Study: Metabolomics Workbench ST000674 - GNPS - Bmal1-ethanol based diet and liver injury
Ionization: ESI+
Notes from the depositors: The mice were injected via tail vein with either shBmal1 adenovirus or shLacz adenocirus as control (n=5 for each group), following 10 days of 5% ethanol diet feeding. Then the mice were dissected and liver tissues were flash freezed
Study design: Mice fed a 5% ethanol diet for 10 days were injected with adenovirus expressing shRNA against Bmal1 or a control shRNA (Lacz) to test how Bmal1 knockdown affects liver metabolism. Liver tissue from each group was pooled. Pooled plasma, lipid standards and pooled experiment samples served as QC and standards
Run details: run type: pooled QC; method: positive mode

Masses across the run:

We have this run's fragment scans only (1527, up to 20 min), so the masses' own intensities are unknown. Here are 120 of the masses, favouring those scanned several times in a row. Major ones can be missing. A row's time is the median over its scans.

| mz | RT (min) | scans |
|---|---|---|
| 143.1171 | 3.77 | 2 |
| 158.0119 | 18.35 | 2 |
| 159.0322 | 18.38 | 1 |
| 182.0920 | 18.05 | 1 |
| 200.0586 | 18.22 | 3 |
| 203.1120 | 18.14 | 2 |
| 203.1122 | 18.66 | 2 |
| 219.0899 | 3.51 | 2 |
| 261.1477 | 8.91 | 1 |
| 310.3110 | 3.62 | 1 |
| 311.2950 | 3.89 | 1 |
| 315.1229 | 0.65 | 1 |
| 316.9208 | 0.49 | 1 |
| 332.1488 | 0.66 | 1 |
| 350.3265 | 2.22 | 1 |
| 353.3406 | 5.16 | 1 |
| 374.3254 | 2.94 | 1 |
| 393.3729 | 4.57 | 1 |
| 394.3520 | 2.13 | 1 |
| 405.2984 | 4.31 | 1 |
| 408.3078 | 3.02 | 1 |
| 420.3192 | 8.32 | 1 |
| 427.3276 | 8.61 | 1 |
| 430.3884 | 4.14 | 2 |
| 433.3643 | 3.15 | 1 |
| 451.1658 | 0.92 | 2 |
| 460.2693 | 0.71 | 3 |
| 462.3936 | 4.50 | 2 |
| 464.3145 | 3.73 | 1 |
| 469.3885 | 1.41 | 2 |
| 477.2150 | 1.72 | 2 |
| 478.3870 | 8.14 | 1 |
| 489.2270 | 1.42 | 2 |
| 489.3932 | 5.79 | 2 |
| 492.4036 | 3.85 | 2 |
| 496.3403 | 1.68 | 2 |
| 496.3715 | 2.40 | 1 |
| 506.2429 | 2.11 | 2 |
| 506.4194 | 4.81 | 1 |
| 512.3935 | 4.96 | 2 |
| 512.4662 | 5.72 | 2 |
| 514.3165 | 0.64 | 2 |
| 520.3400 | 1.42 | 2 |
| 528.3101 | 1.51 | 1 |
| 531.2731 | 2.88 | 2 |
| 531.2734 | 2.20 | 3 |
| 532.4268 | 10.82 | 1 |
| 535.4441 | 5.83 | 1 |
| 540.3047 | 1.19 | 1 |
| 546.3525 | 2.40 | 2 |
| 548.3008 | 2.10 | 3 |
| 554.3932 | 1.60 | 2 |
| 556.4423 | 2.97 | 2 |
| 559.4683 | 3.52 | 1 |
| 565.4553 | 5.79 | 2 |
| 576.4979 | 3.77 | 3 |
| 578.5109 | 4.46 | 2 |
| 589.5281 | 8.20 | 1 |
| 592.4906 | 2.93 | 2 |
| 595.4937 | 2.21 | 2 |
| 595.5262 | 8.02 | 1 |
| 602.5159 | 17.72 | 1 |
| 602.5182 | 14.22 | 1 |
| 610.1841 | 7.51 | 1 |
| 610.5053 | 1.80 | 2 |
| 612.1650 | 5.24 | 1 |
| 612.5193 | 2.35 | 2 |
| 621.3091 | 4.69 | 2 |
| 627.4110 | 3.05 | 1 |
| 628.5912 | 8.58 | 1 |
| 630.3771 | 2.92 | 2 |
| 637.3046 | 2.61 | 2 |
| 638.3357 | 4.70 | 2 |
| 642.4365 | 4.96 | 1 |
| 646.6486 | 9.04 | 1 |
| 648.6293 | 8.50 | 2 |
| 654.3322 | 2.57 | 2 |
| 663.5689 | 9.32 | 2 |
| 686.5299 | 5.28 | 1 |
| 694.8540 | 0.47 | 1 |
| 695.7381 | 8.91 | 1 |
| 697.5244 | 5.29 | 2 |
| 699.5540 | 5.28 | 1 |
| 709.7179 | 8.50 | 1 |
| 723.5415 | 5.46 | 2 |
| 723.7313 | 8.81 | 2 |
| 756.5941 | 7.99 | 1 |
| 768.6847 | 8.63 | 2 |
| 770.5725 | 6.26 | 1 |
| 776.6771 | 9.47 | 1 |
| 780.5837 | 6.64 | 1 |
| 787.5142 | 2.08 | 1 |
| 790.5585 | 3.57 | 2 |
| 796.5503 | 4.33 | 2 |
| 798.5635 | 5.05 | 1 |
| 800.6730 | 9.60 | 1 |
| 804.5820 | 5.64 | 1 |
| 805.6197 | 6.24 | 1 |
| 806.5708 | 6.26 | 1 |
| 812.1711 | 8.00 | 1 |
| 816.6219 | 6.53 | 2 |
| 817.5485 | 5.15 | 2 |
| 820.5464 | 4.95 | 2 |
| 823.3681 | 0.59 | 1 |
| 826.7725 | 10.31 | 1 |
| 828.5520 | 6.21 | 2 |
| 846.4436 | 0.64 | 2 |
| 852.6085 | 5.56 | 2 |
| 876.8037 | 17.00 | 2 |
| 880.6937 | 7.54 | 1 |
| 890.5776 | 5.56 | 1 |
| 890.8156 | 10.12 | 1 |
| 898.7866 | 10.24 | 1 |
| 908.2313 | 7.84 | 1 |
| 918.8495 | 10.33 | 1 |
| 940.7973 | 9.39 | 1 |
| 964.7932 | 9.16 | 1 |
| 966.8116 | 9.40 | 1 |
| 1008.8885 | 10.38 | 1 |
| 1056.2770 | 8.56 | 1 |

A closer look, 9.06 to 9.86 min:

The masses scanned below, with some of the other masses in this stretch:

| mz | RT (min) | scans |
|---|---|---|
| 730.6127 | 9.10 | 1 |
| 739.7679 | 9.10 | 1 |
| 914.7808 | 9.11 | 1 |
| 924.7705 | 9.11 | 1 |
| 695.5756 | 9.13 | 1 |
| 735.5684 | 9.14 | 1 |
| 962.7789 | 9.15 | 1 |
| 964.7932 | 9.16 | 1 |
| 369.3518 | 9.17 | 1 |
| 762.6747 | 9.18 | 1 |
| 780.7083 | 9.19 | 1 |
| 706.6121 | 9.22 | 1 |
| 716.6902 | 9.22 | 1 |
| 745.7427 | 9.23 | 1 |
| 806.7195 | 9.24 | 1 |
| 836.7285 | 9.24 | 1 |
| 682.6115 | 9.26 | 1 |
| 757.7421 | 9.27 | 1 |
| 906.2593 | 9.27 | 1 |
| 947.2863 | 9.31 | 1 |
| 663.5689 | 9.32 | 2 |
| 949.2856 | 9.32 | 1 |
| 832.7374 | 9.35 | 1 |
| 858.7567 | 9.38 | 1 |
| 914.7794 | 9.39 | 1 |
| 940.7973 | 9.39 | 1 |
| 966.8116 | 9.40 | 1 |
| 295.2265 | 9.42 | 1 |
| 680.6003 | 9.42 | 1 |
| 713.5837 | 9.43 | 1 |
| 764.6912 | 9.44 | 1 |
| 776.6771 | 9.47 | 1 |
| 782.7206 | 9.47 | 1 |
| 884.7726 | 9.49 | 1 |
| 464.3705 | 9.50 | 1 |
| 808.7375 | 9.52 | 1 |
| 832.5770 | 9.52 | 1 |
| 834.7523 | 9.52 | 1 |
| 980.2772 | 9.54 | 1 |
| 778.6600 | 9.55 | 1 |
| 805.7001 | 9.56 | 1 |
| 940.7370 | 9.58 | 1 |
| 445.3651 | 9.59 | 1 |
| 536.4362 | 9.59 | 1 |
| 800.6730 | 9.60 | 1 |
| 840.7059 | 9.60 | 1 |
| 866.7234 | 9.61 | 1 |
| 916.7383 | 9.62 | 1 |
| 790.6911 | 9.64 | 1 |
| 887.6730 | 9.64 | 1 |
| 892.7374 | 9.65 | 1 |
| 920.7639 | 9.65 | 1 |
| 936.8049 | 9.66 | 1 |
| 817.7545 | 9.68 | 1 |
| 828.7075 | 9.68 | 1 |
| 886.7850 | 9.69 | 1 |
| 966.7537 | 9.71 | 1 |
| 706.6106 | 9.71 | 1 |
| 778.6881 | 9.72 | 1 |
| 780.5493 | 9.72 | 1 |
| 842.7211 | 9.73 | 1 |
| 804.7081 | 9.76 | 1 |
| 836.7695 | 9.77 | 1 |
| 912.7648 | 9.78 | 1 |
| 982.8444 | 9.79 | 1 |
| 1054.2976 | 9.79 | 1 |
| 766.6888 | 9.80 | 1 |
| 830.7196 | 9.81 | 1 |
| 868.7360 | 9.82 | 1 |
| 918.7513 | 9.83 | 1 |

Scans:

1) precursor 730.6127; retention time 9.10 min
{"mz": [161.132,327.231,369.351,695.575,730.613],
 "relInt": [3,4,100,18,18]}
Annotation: Likely the lipid CE 22:6;O (C49H76O3, [M+NH4]+).
Annotated peaks:
  730.613: C49H80NO3+ (precursor)
  695.575: C49H75O2+ (loss of H2O + NH3)
  369.351: C27H45+

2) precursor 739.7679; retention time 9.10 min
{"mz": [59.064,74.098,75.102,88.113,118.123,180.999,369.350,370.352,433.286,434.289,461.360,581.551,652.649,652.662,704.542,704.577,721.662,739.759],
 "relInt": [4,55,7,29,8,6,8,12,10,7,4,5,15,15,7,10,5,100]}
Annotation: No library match. Formula: undetermined. Low-mass fragments fit 118.123 C6H16NO+, 88.113 C5H14N+.

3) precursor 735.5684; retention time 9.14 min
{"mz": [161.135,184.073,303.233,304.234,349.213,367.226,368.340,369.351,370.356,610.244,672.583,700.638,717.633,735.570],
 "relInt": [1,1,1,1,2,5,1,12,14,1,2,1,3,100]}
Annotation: Appears at about the same time as scan 1, and the two masses fit one molecule, C49H76O3, as [M+NH4]+ there and [M+Na]+ here. Likely the lipid CE 22:6;O (C49H76O3, [M+Na]+). Another ion of the same compound would help confirm this.
Annotated peaks:
  735.570: C49H76NaO3+ (precursor)
  349.213: C22H30NaO2+
  303.233: C20H31O2+

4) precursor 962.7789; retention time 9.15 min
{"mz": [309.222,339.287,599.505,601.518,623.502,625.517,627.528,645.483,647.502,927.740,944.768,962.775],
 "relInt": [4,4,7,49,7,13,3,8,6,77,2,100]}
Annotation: Tentative composition C59H105NNaO7+. Another ion of the same compound would help confirm this.
Annotated peaks:
  962.775: C59H105NNaO7+ (precursor)
  647.502: C41H68NaO4+
  645.483: C41H66NaO4+
  339.287: C19H40NaO3+
  309.222: C22H29O+

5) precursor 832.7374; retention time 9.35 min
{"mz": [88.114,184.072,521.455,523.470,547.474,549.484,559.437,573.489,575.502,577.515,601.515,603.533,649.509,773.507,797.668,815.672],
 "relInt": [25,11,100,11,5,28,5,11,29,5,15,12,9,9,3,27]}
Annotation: Composition C52H98NO6+; not identified further. A better scan would help confirm this.
Annotated peaks:
  603.533: C39H71O4+
  575.502: C37H67O4+
  573.489: C37H65O4+
  547.474: C35H63O4+
  521.455: C33H61O4+

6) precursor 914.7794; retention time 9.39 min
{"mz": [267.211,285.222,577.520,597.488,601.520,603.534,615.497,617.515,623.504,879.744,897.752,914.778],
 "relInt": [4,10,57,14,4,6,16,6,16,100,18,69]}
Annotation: Tentative composition C57H104NO7+.
Annotated peaks:
  914.778: C57H104NO7+ (precursor)
  897.752: C57H101O7+ (loss of NH3)
  879.744: C57H99O6+ (loss of H2O + NH3)
  617.515: C39H69O5+
  615.497: C39H67O5+
  603.534: C39H71O4+
  601.520: C39H69O4+
  597.488: C39H65O4+
  577.520: C37H69O4+
  285.222: C20H29O+

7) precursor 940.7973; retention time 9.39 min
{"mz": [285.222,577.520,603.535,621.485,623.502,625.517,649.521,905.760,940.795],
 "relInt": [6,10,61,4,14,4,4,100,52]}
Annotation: Tentative composition C59H106NO7+.
Annotated peaks:
  940.795: C59H106NO7+ (precursor)
  905.760: C59H101O6+ (loss of H2O + NH3)
  623.502: C41H67O4+
  603.535: C39H71O4+
  577.520: C37H69O4+
  285.222: C20H29O+

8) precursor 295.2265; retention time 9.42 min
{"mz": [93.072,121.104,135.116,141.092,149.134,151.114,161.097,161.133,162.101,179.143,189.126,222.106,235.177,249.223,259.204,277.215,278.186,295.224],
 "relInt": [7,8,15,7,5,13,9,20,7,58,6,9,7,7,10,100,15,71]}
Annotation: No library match. Formula: undetermined. Low-mass fragments fit 161.133 C12H17+, 141.092 C8H13O2+.

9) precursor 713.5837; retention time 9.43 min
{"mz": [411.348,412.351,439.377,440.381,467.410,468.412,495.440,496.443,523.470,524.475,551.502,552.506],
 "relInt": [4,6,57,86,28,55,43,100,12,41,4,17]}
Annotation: Composition C47H78NaO3+; not identified further. Another ion of the same compound would help confirm this. Much of the strong signal is not assigned to this ion.

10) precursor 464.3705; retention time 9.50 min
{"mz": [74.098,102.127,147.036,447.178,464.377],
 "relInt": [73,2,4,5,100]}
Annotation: Tentative composition C28H50NO4+. A better scan would help confirm this.

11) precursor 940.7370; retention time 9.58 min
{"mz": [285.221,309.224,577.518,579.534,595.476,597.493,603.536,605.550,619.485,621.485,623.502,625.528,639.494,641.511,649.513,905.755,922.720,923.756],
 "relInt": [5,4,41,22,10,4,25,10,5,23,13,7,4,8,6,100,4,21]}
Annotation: Composition C61H98NO6+; not identified further.

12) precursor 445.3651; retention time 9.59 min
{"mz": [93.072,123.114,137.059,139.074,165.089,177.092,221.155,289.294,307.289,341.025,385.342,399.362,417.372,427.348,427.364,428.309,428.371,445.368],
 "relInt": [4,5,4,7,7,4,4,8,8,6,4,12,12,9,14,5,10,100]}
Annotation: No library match. Formula: undetermined. Neutral losses: CO to 417.372, CH2O2 to 399.362.

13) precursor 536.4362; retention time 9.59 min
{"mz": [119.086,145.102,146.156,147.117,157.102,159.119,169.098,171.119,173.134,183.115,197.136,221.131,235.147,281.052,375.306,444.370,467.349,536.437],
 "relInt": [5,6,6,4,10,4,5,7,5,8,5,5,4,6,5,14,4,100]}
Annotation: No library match. Formula: undetermined. Low-mass fragments fit 157.102 C12H13+, 147.117 C11H15+, 145.102 C11H13+, 119.086 C9H11+.

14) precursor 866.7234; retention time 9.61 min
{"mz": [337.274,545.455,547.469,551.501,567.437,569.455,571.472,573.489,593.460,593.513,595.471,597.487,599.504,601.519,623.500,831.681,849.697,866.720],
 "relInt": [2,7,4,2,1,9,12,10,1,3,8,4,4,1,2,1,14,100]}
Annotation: [M+NH4]+ of TG 52:7, C55H92O6 (rule-based lipid annotation). Sum composition; the individual chains are not resolved.
Annotated peaks:
  866.720: C55H96NO6+ (precursor)
  849.697: C55H93O6+ (loss of NH3)
  601.519: C39H69O4+
  599.504: C39H67O4+
  597.487: C39H65O4+
  595.471: C39H63O4+
  593.513: C37H69O5+
  593.460: C39H61O4+
  573.489: C37H65O4+
  571.472: C37H63O4+
  569.455: C37H61O4+
  545.455: C35H61O4+
  337.274: C21H37O3+

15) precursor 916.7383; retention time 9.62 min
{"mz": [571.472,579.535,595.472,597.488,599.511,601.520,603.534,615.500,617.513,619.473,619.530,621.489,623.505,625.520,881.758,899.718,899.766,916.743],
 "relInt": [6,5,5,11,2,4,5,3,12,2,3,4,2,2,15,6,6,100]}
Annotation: triacylglycerol; TG 56:10; C59H94O6; [M+NH4]+.
Annotated peaks:
  916.743: C59H98NO6+ (precursor)
  899.718: C59H95O6+ (loss of NH3)
  625.520: C41H69O4+
  623.505: C41H67O4+
  621.489: C41H65O4+
  619.530: C39H71O5+
  619.473: C41H63O4+
  617.513: C39H69O5+
  615.500: C39H67O5+
  603.534: C39H71O4+
  601.520: C39H69O4+
  597.488: C39H65O4+
  595.472: C39H63O4+
  579.535: C37H71O4+
  571.472: C37H63O4+

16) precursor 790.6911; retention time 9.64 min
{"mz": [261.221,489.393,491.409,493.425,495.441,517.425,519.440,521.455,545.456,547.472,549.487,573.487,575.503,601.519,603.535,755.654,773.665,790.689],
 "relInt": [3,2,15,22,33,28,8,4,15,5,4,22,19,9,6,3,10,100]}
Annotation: [M+NH4]+ of TG 46:3, C49H88O6 (rule-based lipid annotation).
Annotated peaks:
  790.689: C49H92NO6+ (precursor)
  773.665: C49H89O6+ (loss of NH3)
  755.654: C49H87O5+ (loss of H2O + NH3)
  603.535: C39H71O4+
  601.519: C39H69O4+
  575.503: C37H67O4+
  573.487: C37H65O4+
  549.487: C35H65O4+
  547.472: C35H63O4+
  545.456: C35H61O4+
  521.455: C33H61O4+
  519.440: C33H59O4+
  517.425: C33H57O4+
  495.441: C31H59O4+
  493.425: C31H57O4+
  491.409: C31H55O4+
  489.393: C31H53O4+
  261.221: C18H29O+

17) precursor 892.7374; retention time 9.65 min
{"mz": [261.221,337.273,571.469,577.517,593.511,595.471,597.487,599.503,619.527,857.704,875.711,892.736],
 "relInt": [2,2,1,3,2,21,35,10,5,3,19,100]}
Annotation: [M+NH4]+ of TG 54:8, C57H94O6 (rule-based lipid annotation).
Annotated peaks:
  892.736: C57H98NO6+ (precursor)
  875.711: C57H95O6+ (loss of NH3)
  857.704: C57H93O5+ (loss of H2O + NH3)
  599.503: C39H67O4+
  597.487: C39H65O4+
  595.471: C39H63O4+
  577.517: C37H69O4+
  337.273: C21H37O3+
  261.221: C18H29O+

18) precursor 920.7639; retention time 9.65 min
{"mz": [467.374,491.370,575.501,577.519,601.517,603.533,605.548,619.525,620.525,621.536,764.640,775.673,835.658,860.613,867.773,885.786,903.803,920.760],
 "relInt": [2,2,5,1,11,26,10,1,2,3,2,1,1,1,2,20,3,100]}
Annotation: Tentative composition C59H100NO6+.

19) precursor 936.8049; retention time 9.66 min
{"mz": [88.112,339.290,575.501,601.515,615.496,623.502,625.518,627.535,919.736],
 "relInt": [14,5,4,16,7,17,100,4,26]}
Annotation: Tentative composition C60H106NO6+.
Annotated peaks:
  627.535: C41H71O4+
  625.518: C41H69O4+
  623.502: C41H67O4+
  339.290: C21H39O3+

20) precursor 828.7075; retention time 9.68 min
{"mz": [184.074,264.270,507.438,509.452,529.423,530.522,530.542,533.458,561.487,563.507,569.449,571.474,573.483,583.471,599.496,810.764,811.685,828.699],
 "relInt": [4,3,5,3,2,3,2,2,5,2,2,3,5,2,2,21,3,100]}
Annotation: triacylglycerol; TG 49:5; C52H90O6; [M+NH4]+. Only the total of carbons and double bonds is known.
Annotated peaks:
  811.685: C52H91O6+ (loss of NH3)
  583.471: C38H63O4+
  571.474: C37H63O4+
  561.487: C36H65O4+
  533.458: C34H61O4+
  264.270: C18H34N+

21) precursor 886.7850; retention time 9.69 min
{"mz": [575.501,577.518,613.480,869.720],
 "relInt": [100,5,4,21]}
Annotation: Lipid: TG 53:4 (C56H100O6, [M+NH4]+). Sum composition; the individual chains are not resolved.
Annotated peaks:
  577.518: C37H69O4+
  575.501: C37H67O4+

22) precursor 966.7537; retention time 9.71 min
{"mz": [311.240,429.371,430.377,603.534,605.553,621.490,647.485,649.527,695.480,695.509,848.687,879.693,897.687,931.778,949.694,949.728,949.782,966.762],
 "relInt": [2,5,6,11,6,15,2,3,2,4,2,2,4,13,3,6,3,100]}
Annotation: Tentative composition C63H100NO6+. A better scan would help confirm this.
Annotated peaks:
  966.762: C63H100NO6+ (precursor)
  949.728: C63H97O6+ (loss of NH3)
  897.687: C58H91NO6+•
  879.693: C62H89NO2+•
  695.509: C47H67O4+
  647.485: C46H63O2+
  621.490: C41H65O4+
  605.553: C39H73O4+
  603.534: C39H71O4+

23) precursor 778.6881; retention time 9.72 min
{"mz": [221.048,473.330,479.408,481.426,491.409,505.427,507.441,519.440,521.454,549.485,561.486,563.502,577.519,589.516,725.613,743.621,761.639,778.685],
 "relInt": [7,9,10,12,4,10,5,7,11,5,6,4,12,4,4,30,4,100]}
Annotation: The ion is best explained as C48H92NO6+.
Annotated peaks:
  778.685: C48H92NO6+ (precursor)
  577.519: C37H69O4+
  563.502: C36H67O4+
  519.440: C33H59O4+
  507.441: C32H59O4+
  505.427: C32H57O4+
  491.409: C31H55O4+
  481.426: C30H57O4+

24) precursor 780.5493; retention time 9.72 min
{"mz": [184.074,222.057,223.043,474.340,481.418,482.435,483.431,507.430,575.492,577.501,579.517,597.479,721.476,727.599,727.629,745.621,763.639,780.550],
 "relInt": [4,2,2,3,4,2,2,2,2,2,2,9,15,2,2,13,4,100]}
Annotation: Likely the lipid PC 34:2 (C42H80NO8P, [M+Na]+).
Annotated peaks:
  780.550: C42H80NNaO8P+ (precursor)
  721.476: C39H71NaO8P+ (loss of C3H9N)
  579.517: C40H67O2+
  577.501: C40H65O2+

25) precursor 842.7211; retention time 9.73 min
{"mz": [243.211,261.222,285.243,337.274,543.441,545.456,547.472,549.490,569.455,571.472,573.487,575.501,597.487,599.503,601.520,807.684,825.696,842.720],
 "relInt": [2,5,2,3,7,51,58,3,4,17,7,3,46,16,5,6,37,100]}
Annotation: Lipid: TG 50:5 (C53H92O6, [M+NH4]+). Sum composition; the individual chains are not resolved.
Annotated peaks:
  842.720: C53H96NO6+ (precursor)
  825.696: C53H93O6+ (loss of NH3)
  807.684: C53H91O5+ (loss of H2O + NH3)
  601.520: C39H69O4+
  599.503: C39H67O4+
  597.487: C39H65O4+
  575.501: C37H67O4+
  573.487: C37H65O4+
  571.472: C37H63O4+
  569.455: C37H61O4+
  549.490: C35H65O4+
  547.472: C35H63O4+
  545.456: C35H61O4+
  543.441: C35H59O4+
  337.274: C21H37O3+
  261.222: C18H29O+

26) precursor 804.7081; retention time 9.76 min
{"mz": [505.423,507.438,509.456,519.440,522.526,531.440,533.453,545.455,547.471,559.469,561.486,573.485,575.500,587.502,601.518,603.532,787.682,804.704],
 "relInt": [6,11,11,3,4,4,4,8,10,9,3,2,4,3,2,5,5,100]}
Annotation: Composition C50H94NO6+; not identified further. Class: Glycerolipids.
Annotated peaks:
  804.704: C50H94NO6+ (precursor)
  787.682: C50H91O6+ (loss of NH3)
  601.518: C39H69O4+
  587.502: C38H67O4+
  561.486: C36H65O4+
  547.471: C35H63O4+
  545.455: C35H61O4+
  531.440: C34H59O4+
  522.526: C34H68NO2+
  519.440: C33H59O4+
  509.456: C32H61O4+

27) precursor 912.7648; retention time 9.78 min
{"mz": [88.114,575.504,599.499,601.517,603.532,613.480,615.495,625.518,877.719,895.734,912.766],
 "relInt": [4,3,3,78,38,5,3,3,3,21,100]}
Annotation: Tentative composition C57H102NO7+.
Annotated peaks:
  912.766: C57H102NO7+ (precursor)
  625.518: C41H69O4+
  603.532: C39H71O4+
  601.517: C39H69O4+

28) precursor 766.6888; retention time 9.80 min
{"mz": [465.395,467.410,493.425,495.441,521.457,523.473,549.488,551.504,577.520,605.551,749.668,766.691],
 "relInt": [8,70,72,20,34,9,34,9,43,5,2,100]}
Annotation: Level 3: TG 44:1 | C47H88O6 | [M+NH4]+. Sum composition; the individual chains are not resolved.
Annotated peaks:
  766.691: C47H92NO6+ (precursor)
  605.551: C39H73O4+
  577.520: C37H69O4+
  551.504: C35H67O4+
  549.488: C35H65O4+
  523.473: C33H63O4+
  521.457: C33H61O4+
  495.441: C31H59O4+
  493.425: C31H57O4+
  467.410: C29H55O4+
  465.395: C29H53O4+

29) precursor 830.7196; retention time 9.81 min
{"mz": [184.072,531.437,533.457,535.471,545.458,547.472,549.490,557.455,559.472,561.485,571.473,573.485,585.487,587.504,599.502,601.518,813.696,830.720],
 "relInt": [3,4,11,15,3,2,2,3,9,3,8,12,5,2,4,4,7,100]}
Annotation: triacylglycerol; TG 49:4; C52H92O6; [M+NH4]+.
Annotated peaks:
  830.720: C52H96NO6+ (precursor)
  813.696: C52H93O6+ (loss of NH3)
  601.518: C39H69O4+
  599.502: C39H67O4+
  587.504: C38H67O4+
  585.487: C38H65O4+
  571.473: C37H63O4+
  559.472: C36H63O4+
  557.455: C36H61O4+
  549.490: C35H65O4+
  547.472: C35H63O4+
  545.458: C35H61O4+
  535.471: C34H63O4+
  533.457: C34H61O4+

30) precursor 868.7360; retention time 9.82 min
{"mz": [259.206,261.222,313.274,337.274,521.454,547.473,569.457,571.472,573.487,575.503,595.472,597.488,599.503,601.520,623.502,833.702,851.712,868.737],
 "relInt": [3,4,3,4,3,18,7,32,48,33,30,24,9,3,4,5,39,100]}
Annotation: triacylglycerol; TG 52:6; C55H94O6; [M+NH4]+.
Annotated peaks:
  868.737: C55H98NO6+ (precursor)
  851.712: C55H95O6+ (loss of NH3)
  833.702: C55H93O5+ (loss of H2O + NH3)
  623.502: C41H67O4+
  601.520: C39H69O4+
  599.503: C39H67O4+
  597.488: C39H65O4+
  595.472: C39H63O4+
  575.503: C37H67O4+
  573.487: C37H65O4+
  571.472: C37H63O4+
  569.457: C37H61O4+
  547.473: C35H63O4+
  337.274: C21H37O3+
  313.274: C19H37O3+
  261.222: C18H29O+
  259.206: C18H27O+

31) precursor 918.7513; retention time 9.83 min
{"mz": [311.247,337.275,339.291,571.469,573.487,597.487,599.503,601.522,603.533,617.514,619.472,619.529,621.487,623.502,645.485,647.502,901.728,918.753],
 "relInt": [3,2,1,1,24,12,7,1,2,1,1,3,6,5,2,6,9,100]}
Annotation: triacylglycerol; TG 56:9; C59H96O6; [M+NH4]+.
Annotated peaks:
  918.753: C59H100NO6+ (precursor)
  901.728: C59H97O6+ (loss of NH3)
  647.502: C43H67O4+
  645.485: C43H65O4+
  623.502: C41H67O4+
  621.487: C41H65O4+
  619.529: C39H71O5+
  619.472: C41H63O4+
  617.514: C39H69O5+
  603.533: C39H71O4+
  601.522: C39H69O4+
  599.503: C39H67O4+
  597.487: C39H65O4+
  573.487: C37H65O4+
  337.275: C21H37O3+

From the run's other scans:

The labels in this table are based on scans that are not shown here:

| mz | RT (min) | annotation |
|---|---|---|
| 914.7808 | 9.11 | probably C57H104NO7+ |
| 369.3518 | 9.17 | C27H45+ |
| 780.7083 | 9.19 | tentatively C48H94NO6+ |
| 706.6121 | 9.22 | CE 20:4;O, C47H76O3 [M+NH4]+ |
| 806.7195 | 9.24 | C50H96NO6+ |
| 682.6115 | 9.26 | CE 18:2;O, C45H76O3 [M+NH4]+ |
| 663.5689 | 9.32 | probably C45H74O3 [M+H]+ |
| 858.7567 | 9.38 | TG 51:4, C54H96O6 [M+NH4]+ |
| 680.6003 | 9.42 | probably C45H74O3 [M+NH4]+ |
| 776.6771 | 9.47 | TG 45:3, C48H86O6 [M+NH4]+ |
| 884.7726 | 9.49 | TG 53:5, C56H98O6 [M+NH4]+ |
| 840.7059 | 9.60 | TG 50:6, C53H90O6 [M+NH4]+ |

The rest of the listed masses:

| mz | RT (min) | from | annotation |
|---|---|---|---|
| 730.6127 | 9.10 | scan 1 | likely CE 22:6;O, C49H76O3 [M+NH4]+ |
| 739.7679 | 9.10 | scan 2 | unknown |
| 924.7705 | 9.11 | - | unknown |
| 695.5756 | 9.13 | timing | probably [M+H-H2O]+ of the molecule that gives 730.6127 (likely CE 22:6;O) |
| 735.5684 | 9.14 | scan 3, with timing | probably [M+Na]+ of the molecule that gives 730.6127 (likely CE 22:6;O) |
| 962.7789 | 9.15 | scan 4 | tentatively C59H105NNaO7+ |
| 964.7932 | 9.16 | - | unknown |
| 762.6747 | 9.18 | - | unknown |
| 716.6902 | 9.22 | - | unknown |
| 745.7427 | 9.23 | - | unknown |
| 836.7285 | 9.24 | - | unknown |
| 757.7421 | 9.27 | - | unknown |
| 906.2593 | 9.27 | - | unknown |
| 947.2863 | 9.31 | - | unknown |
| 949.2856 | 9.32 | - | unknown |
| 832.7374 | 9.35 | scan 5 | probably C52H98NO6+ |
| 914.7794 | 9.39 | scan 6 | tentatively C57H104NO7+ |
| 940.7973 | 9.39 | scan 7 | tentatively C59H106NO7+ |
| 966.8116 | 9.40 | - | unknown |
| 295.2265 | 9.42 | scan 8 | unknown |
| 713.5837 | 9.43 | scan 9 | probably C47H78NaO3+ (the spectrum may be mixed) |
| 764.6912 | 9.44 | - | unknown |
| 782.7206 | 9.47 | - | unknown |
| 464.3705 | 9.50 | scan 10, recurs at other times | tentatively C28H50NO4+ (perhaps background, or a peak's tail) |
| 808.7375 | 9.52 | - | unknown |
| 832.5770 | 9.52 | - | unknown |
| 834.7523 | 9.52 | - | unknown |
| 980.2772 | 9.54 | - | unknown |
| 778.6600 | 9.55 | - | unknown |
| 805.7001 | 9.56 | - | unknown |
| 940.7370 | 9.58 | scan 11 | probably C61H98NO6+ |
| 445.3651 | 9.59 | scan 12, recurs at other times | unknown (perhaps background, or a peak's tail) |
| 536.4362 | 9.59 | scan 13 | unknown |
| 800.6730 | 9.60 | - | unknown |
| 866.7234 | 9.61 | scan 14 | TG 52:7, C55H92O6 [M+NH4]+ |
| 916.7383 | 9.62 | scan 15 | TG 56:10, C59H94O6 [M+NH4]+ |
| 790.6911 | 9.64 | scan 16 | TG 46:3, C49H88O6 [M+NH4]+ |
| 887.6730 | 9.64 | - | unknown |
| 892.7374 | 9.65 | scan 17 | TG 54:8, C57H94O6 [M+NH4]+ |
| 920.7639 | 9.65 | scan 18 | perhaps an isotope peak of C59H100NO6+ |
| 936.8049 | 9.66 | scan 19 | tentatively C60H106NO6+ |
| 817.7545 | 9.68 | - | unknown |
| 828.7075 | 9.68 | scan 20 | TG 49:5, C52H90O6 [M+NH4]+ |
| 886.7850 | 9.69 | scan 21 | TG 53:4, C56H100O6 [M+NH4]+ |
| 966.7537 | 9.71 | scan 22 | tentatively C63H100NO6+ |
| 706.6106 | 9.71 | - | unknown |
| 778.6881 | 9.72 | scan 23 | C48H92NO6+ |
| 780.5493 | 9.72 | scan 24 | likely PC 34:2, C42H80NO8P [M+Na]+ |
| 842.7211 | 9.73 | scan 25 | TG 50:5, C53H92O6 [M+NH4]+ |
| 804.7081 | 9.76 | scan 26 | C50H94NO6+ |
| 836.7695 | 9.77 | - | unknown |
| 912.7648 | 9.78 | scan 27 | tentatively C57H102NO7+ |
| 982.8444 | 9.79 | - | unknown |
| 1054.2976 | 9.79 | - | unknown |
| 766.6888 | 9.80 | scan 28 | TG 44:1, C47H88O6 [M+NH4]+ |
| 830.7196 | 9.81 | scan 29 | TG 49:4, C52H92O6 [M+NH4]+ |
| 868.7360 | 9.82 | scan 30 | TG 52:6, C55H94O6 [M+NH4]+ |
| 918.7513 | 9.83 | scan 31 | TG 56:9, C59H96O6 [M+NH4]+ |

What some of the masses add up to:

- At 9.10 min, 3 masses probably come from one molecule, likely CE 22:6;O (C49H76O3): 730.6127 [M+NH4]+, 735.5684 [M+Na]+ and 695.5756 [M+H-H2O]+.